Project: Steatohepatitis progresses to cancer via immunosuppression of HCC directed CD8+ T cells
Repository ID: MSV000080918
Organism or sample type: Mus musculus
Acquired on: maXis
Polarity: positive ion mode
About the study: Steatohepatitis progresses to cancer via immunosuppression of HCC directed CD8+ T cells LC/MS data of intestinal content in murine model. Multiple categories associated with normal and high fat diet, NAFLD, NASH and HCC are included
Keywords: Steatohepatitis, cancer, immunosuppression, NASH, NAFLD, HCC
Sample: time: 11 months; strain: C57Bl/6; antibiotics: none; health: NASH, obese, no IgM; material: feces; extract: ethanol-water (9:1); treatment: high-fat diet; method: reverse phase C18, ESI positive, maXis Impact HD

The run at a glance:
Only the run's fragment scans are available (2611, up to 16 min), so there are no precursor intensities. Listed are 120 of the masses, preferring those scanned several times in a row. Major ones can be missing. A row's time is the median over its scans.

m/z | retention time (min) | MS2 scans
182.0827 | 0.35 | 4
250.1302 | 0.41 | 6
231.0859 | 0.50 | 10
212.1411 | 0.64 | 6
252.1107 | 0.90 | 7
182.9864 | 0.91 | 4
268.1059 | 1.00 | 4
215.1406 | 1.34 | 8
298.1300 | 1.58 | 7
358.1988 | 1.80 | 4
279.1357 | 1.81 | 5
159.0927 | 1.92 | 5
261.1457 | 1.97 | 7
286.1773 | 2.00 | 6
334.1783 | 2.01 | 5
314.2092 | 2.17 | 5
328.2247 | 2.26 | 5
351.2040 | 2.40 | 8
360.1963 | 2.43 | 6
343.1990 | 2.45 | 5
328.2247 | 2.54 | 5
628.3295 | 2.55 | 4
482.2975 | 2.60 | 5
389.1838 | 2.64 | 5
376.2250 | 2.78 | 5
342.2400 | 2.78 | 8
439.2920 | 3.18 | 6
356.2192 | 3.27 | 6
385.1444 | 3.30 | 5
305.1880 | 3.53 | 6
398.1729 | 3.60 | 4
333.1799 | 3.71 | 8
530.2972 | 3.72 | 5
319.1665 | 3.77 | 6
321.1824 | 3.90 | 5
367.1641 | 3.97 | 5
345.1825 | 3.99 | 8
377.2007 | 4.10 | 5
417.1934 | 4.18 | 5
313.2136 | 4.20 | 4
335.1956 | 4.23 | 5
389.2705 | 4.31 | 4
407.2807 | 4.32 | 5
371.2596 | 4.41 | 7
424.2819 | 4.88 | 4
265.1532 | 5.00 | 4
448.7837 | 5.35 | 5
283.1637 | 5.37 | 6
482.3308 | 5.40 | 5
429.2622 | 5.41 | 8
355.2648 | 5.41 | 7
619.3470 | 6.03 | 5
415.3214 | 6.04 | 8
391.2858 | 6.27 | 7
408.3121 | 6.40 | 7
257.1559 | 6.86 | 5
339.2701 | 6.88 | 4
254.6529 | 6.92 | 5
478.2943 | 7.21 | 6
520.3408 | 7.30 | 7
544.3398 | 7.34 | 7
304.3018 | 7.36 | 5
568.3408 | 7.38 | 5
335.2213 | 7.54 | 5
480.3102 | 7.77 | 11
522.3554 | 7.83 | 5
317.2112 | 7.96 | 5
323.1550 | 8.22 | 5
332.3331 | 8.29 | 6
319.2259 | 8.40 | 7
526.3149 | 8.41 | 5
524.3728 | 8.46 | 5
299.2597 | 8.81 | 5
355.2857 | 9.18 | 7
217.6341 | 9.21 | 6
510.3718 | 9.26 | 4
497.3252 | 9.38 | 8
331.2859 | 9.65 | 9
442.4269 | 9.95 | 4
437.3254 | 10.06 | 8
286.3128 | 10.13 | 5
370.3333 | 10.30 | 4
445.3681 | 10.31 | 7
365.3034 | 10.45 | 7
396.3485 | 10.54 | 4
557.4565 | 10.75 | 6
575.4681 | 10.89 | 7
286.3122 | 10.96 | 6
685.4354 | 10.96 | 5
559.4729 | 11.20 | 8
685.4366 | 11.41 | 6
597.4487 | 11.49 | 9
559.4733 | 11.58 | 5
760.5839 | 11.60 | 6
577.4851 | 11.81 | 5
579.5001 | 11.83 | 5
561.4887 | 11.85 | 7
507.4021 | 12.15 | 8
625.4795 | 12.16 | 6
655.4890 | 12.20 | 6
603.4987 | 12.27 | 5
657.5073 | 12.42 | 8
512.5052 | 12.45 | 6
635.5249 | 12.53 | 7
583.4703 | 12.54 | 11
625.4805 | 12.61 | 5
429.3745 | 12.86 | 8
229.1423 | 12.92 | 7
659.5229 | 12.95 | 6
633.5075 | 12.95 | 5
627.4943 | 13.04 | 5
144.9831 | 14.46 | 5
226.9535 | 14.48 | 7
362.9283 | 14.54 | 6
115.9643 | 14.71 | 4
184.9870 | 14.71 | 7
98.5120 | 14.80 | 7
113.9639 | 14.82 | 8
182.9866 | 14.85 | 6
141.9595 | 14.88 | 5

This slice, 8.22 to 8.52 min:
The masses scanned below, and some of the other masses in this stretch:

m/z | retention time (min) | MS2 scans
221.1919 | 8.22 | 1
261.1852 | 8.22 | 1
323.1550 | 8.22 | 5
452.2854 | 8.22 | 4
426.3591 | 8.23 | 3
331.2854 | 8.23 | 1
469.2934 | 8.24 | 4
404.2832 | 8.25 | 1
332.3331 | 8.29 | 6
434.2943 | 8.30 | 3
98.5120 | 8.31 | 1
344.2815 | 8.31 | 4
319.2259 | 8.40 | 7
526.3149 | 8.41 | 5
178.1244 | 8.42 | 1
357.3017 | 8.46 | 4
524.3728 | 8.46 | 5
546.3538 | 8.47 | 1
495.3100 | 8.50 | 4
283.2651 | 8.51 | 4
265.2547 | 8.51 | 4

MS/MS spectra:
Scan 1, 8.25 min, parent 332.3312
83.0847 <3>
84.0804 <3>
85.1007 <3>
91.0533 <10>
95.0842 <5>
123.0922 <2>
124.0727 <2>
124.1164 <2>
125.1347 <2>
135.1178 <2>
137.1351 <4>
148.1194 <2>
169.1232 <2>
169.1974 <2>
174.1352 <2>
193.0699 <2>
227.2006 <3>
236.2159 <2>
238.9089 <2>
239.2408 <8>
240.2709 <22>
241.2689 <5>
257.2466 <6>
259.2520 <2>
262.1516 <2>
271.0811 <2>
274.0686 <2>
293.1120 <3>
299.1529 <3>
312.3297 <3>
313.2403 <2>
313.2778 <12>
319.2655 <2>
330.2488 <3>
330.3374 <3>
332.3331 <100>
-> [M]+ of C23H42N; a weak lead is Benzyl-dimethyl-tetradecylammonium, CCCCCCCCCCCCCC[N+](C)(C)Cc1ccccc1 or something close to it.

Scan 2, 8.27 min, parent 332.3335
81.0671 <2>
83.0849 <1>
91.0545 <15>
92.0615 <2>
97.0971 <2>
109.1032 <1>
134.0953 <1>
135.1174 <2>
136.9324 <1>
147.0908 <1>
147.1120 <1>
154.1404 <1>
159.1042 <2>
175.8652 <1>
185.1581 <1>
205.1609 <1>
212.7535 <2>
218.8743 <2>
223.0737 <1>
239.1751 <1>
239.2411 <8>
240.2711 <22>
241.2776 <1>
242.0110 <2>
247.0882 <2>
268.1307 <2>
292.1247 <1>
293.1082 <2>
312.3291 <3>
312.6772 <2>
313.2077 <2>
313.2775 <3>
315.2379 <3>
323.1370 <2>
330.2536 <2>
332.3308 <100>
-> [M]+ of C23H42N; a weak lead is Benzyl-dimethyl-tetradecylammonium, CCCCCCCCCCCCCC[N+](C)(C)Cc1ccccc1 or something close to it. (p = 0.58).
Peak assignments:
- 83.0849: C6H11+
- 91.0545: C7H7+
- 109.1032: C8H13+
- 134.0953: C9H12N+
- 135.1174: C10H15+
- 240.2711: C16H34N+ loss of C7H8
- 332.3308: C23H42N+ precursor

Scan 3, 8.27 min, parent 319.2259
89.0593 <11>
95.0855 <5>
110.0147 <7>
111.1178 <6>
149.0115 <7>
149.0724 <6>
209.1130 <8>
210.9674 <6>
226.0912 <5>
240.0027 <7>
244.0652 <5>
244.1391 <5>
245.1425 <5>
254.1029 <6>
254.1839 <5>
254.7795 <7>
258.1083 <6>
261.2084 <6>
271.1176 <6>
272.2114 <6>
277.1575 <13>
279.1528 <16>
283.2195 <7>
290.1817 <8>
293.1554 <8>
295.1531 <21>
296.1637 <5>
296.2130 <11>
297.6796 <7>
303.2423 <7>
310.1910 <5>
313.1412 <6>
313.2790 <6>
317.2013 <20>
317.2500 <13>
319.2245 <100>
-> Tentative composition C20H31O3+. This scan alone may not settle the call.

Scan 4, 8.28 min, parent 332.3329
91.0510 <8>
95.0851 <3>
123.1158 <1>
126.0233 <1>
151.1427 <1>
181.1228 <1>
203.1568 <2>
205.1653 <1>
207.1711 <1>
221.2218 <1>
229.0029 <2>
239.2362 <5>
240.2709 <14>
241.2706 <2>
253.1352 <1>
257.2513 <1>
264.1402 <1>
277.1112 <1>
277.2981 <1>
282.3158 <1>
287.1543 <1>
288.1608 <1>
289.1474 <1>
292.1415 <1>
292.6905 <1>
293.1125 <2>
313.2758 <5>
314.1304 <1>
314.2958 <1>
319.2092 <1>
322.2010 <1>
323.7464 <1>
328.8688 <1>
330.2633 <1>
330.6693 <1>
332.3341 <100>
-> [M]+ of C23H42N; a weak lead is Benzyl-dimethyl-tetradecylammonium, CCCCCCCCCCCCCC[N+](C)(C)Cc1ccccc1 or something close to it.

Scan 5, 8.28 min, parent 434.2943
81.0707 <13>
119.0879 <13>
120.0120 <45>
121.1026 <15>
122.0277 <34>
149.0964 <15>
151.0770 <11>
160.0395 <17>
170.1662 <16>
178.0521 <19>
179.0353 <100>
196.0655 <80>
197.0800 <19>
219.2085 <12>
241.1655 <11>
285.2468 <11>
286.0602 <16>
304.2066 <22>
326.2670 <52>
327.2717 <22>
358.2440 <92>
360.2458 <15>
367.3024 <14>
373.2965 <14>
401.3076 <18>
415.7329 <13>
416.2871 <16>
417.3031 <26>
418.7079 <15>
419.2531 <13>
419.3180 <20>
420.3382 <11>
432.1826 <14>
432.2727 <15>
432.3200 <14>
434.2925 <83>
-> Tentative composition C22H44NO5S+. (p = 0.82).
Chance of each structure for C22H43NO5S [M+H]+:
- CCCCCCCCCCCCCCCC(=O)NC(CSCC(O)CO)C(=O)O, p=38%
- CCCCCCCCCCCCCCCC(=O)NC(CSC(C)C(O)O)C(=O)O, p=10%
- CCCCCCCCCCCCCCCC(=O)NC(CSC(CO)CO)C(=O)O, p=4%
- something else, p=48%
Peak assignments:
- 81.0707: C6H9+
- 119.0879: C6H15S+
- 120.0120: C3H6NO2S+
- 121.1026: C9H13+
- 122.0277: C3H8NO2S+
- 149.0964: C10H13O+
- 151.0770: C9H11O2+
- 196.0655: C6H14NO4S+
- 197.0800: C10H13O4+
- 241.1655: C14H25OS+
- 326.2670: C19H36NO3+
- 358.2440: C19H36NO3S+ loss of C3H8O2
- 373.2965: C21H41O5+ loss of CH3NS
- 416.2871: C22H42NO4S+ loss of H2O
- 434.2925: C22H44NO5S+ precursor

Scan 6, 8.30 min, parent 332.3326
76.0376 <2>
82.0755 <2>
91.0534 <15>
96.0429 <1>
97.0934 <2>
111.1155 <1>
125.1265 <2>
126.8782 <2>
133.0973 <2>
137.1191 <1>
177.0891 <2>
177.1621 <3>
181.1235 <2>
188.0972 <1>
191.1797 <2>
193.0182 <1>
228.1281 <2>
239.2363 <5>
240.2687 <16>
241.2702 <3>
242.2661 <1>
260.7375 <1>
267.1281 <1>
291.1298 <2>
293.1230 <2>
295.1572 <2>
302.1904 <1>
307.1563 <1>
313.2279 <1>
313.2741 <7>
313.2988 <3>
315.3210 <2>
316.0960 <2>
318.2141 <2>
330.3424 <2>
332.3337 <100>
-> [M]+ of C23H42N; a weak lead is Benzyl-dimethyl-tetradecylammonium, CCCCCCCCCCCCCC[N+](C)(C)Cc1ccccc1 or something close to it.

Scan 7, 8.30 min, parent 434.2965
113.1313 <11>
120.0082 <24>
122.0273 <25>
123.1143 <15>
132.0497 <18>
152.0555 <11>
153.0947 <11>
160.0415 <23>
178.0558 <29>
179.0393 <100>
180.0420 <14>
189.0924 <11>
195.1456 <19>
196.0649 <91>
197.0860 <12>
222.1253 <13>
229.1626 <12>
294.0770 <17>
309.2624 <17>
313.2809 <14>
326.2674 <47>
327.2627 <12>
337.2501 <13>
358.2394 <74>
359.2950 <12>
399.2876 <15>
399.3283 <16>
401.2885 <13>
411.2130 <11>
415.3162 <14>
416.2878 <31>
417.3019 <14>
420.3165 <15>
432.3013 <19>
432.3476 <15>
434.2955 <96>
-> C22H44NO5S+; most likely C22H43NO5S as [M+H]+. No structure assigned. (p = 0.72). Class: Carboxylic acids and derivatives.
Chance of each structure for C22H43NO5S [M+H]+:
- CCCCCCCCCCCCCCCC(=O)NC(CSCC(O)CO)C(=O)O, p=38%
- CCCCCCCCCCCCCCCC(=O)NC(CSC(C)C(O)O)C(=O)O, p=7%
- something else, p=55%
Peak assignments:
- 113.1313: C8H17+
- 122.0273: C3H8NO2S+
- 132.0497: C5H10NOS+
- 152.0555: C4H10NO5+
- 178.0558: C6H12NO3S+
- 179.0393: C6H11O4S+
- 189.0924: C12H13O2+
- 196.0649: C6H14NO4S+
- 197.0860: C7H17O4S+
- 229.1626: C13H25OS+
- 309.2624: C20H37S+
- 326.2674: C19H36NO3+
- 358.2394: C19H36NO3S+ loss of C3H8O2
- 416.2878: C22H42NO4S+ loss of H2O
- 434.2955: C22H44NO5S+ precursor

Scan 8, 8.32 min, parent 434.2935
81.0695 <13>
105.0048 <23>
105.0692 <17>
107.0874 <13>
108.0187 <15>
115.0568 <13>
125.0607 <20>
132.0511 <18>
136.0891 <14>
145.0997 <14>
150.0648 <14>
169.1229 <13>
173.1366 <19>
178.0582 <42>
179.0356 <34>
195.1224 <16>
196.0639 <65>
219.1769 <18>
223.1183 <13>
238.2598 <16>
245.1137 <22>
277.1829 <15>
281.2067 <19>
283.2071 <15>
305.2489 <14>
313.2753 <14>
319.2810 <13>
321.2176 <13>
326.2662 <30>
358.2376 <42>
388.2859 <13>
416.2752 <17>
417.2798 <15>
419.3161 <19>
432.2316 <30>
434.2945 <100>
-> Tentative composition C22H44NO5S+. This scan alone may not settle the call.

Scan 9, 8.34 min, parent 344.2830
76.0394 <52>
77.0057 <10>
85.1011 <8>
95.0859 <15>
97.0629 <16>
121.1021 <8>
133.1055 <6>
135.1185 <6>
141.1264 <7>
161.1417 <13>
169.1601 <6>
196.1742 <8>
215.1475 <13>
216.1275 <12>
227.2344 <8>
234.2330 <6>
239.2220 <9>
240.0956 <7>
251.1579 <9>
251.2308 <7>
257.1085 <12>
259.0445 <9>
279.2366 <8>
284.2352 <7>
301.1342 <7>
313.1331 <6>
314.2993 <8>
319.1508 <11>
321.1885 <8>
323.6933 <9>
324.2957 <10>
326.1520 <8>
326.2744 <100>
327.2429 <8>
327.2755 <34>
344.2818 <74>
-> Tentative composition C19H38NO4+.

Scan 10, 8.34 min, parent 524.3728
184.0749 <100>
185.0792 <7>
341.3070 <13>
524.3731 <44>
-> Composition C26H55NO7P+; not identified further. (p = 1.00).
Peak assignments:
- 341.3070: C21H41O3+
- 524.3731: C26H55NO7P+ precursor

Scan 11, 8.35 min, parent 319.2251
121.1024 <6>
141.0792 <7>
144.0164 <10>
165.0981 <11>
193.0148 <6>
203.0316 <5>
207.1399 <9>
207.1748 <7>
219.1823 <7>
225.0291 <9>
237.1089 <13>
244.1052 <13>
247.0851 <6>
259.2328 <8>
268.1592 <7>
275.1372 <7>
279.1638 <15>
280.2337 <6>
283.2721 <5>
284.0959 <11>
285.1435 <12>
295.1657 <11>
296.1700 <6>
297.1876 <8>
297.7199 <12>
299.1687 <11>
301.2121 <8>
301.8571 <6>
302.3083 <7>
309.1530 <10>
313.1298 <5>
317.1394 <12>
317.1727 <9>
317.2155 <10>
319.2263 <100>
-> Tentative composition C20H31O3+. This scan alone may not settle the call.

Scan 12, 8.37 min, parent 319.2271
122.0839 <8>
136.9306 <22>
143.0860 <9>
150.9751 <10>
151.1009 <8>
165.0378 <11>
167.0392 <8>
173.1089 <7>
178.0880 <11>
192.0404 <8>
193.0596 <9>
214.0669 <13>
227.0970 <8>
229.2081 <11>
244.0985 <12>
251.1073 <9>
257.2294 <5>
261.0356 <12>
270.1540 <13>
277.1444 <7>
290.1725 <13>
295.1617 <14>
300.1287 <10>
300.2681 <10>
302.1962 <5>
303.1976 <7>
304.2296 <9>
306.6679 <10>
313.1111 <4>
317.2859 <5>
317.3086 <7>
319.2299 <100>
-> Tentative composition C20H31O3+. This scan alone may not settle the call. Much of the strong signal is not assigned to this ion.

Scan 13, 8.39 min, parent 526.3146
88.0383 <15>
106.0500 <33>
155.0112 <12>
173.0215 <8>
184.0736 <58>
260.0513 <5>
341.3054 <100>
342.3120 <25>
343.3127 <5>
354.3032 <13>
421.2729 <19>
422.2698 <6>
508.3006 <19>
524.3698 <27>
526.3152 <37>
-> A weak lead: LPS 18:0, C24H48NO9P, [M+H]+. (p = 0.55).
Peak assignments:
- 88.0383: C3H6NO2+
- 106.0500: C3H8NO3+
- 155.0112: C3H8O5P+
- 173.0215: C3H10O6P+
- 184.0736: C5H15NO4P+
- 341.3054: C21H41O3+
- 354.3032: C21H40NO3+
- 421.2729: C21H42O6P+
- 422.2698: C20H41NO6P+
- 508.3006: C24H47NO8P+ loss of H2O
- 526.3152: C24H49NO9P+ precursor

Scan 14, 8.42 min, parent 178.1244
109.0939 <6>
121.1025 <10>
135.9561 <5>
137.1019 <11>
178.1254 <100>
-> Composition C11H16NO+; not identified further. This scan alone may not settle the call.

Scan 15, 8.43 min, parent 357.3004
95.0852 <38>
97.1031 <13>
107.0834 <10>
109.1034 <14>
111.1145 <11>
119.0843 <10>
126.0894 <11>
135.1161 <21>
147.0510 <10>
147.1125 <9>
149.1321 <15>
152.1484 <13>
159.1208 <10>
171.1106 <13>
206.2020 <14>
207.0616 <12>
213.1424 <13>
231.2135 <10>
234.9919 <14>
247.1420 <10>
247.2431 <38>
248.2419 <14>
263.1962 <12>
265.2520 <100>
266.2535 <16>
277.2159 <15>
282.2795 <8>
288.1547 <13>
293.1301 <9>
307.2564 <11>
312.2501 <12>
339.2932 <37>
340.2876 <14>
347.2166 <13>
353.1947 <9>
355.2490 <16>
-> Composition C21H41O4+; not identified further. (p = 0.99).
Peak assignments:
- 95.0852: C7H11+
- 97.1031: C7H13+
- 119.0843: C9H11+
- 135.1161: C10H15+
- 149.1321: C11H17+
- 247.2431: C18H31+
- 265.2520: C18H33O+ loss of C3H8O3
- 277.2159: C18H29O2+
- 339.2932: C21H39O3+ loss of H2O

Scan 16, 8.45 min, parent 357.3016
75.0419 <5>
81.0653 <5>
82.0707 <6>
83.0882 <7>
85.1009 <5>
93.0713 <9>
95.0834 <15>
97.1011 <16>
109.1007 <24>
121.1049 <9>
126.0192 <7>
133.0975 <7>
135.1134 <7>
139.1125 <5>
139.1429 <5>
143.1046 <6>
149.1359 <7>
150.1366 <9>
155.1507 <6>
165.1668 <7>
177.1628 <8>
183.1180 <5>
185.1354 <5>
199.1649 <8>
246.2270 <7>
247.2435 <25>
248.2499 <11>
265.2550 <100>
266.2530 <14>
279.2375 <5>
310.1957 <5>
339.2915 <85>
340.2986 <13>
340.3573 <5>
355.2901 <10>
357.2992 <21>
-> Tentative: MG 18:1 (C21H40O4, [M+H]+). The chain is known only by its carbons and double bonds. Class: monoacylglycerol.
Peak assignments:
- 85.1009: C6H13+
- 93.0713: C7H9+
- 97.1011: C7H13+
- 109.1007: C8H13+
- 139.1125: C9H15O+
- 177.1628: C13H21+
- 247.2435: C18H31+
- 265.2550: C18H33O+ loss of C3H8O3
- 339.2915: C21H39O3+ loss of H2O
- 357.2992: C21H41O4+ precursor

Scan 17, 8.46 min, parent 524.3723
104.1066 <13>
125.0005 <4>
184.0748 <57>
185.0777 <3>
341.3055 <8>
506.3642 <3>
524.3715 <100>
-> lysophosphatidylcholine; LPC 18:0; C26H54NO7P; [M+H]+. The spectrum gives chain length, not branching or attachment site.
Peak assignments:
- 104.1066: C5H14NO+
- 125.0005: C2H6O4P+
- 341.3055: C21H41O3+
- 506.3642: C26H53NO6P+ loss of H2O
- 524.3715: C26H55NO7P+ precursor

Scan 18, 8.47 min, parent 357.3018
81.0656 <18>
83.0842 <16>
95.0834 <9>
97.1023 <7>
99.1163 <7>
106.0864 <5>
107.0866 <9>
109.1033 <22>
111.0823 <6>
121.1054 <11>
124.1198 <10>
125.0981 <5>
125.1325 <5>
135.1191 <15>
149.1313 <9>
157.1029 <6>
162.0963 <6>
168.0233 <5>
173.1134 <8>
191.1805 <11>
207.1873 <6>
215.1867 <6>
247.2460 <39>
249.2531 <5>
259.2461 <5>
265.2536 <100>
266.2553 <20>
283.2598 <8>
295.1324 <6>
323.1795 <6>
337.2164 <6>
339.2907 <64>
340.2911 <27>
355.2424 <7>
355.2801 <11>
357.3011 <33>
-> C21H41O4+; most likely C21H40O4 as [M+H]+. No structure assigned. (p = 0.95). Class: Glycerolipids.
Peak assignments:
- 83.0842: C6H11+
- 97.1023: C7H13+
- 99.1163: C7H15+
- 107.0866: C8H11+
- 109.1033: C8H13+
- 111.0823: C7H11O+
- 125.0981: C8H13O+
- 125.1325: C9H17+
- 135.1191: C10H15+
- 149.1313: C11H17+
- 157.1029: C12H13+
- 191.1805: C14H23+
- 265.2536: C18H33O+ loss of C3H8O3
- 339.2907: C21H39O3+ loss of H2O
- 357.3011: C21H41O4+ precursor

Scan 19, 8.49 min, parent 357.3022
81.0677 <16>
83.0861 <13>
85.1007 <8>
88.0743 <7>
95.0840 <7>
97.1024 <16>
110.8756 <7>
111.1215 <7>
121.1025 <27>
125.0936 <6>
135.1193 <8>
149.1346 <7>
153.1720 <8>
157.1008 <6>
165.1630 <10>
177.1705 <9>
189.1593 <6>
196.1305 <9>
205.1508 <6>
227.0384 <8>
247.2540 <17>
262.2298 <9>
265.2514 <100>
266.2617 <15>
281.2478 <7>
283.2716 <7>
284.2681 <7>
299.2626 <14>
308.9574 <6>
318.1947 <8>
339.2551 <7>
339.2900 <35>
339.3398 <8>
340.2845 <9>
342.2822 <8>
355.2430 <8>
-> Composition C21H41O4+; not identified further. (p = 0.98).
Peak assignments:
- 83.0861: C6H11+
- 85.1007: C6H13+
- 97.1024: C7H13+
- 121.1025: C9H13+
- 149.1346: C11H17+
- 157.1008: C12H13+
- 165.1630: C12H21+
- 265.2514: C18H33O+ loss of C3H8O3
- 281.2478: C18H33O2+ loss of C3H8O2
- 299.2626: C18H35O3+ loss of C3H6O
- 339.2900: C21H39O3+ loss of H2O

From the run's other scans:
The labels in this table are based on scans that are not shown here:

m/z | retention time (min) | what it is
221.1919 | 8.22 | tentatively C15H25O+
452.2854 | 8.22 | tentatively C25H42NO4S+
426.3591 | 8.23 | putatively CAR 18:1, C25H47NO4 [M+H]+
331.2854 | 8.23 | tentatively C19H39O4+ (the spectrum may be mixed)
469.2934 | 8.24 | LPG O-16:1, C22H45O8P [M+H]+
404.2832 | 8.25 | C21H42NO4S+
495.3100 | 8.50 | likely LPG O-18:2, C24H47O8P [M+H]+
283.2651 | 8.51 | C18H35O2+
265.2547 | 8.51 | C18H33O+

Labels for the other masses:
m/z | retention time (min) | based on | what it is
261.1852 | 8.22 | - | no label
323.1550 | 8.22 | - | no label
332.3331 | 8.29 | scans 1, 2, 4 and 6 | tentatively Benzyl-dimethyl-tetradecylammonium or an isomer, C23H42N [M]+, usually a lab contaminant
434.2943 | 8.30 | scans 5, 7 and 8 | probably C22H43NO5S [M+H]+
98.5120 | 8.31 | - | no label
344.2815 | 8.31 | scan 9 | tentatively C19H38NO4+
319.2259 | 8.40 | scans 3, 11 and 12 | tentatively C20H31O3+
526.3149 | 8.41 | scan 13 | tentatively LPS 18:0, C24H48NO9P [M+H]+
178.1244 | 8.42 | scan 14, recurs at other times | probably C11H16NO+ (perhaps background, or a peak's tail)
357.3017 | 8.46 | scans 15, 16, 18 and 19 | tentatively MG 18:1 or an isomer, C21H40O4 [M+H]+
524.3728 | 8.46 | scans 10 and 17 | LPC 18:0, C26H54NO7P [M+H]+
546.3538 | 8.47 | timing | probably [M+Na]+ of the molecule that gives 524.3728 (LPC 18:0)

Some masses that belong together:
- At 8.46 min, 2 masses probably come from one molecule, LPC 18:0 (C26H54NO7P): 524.3728 [M+H]+ and 546.3538 [M+Na]+.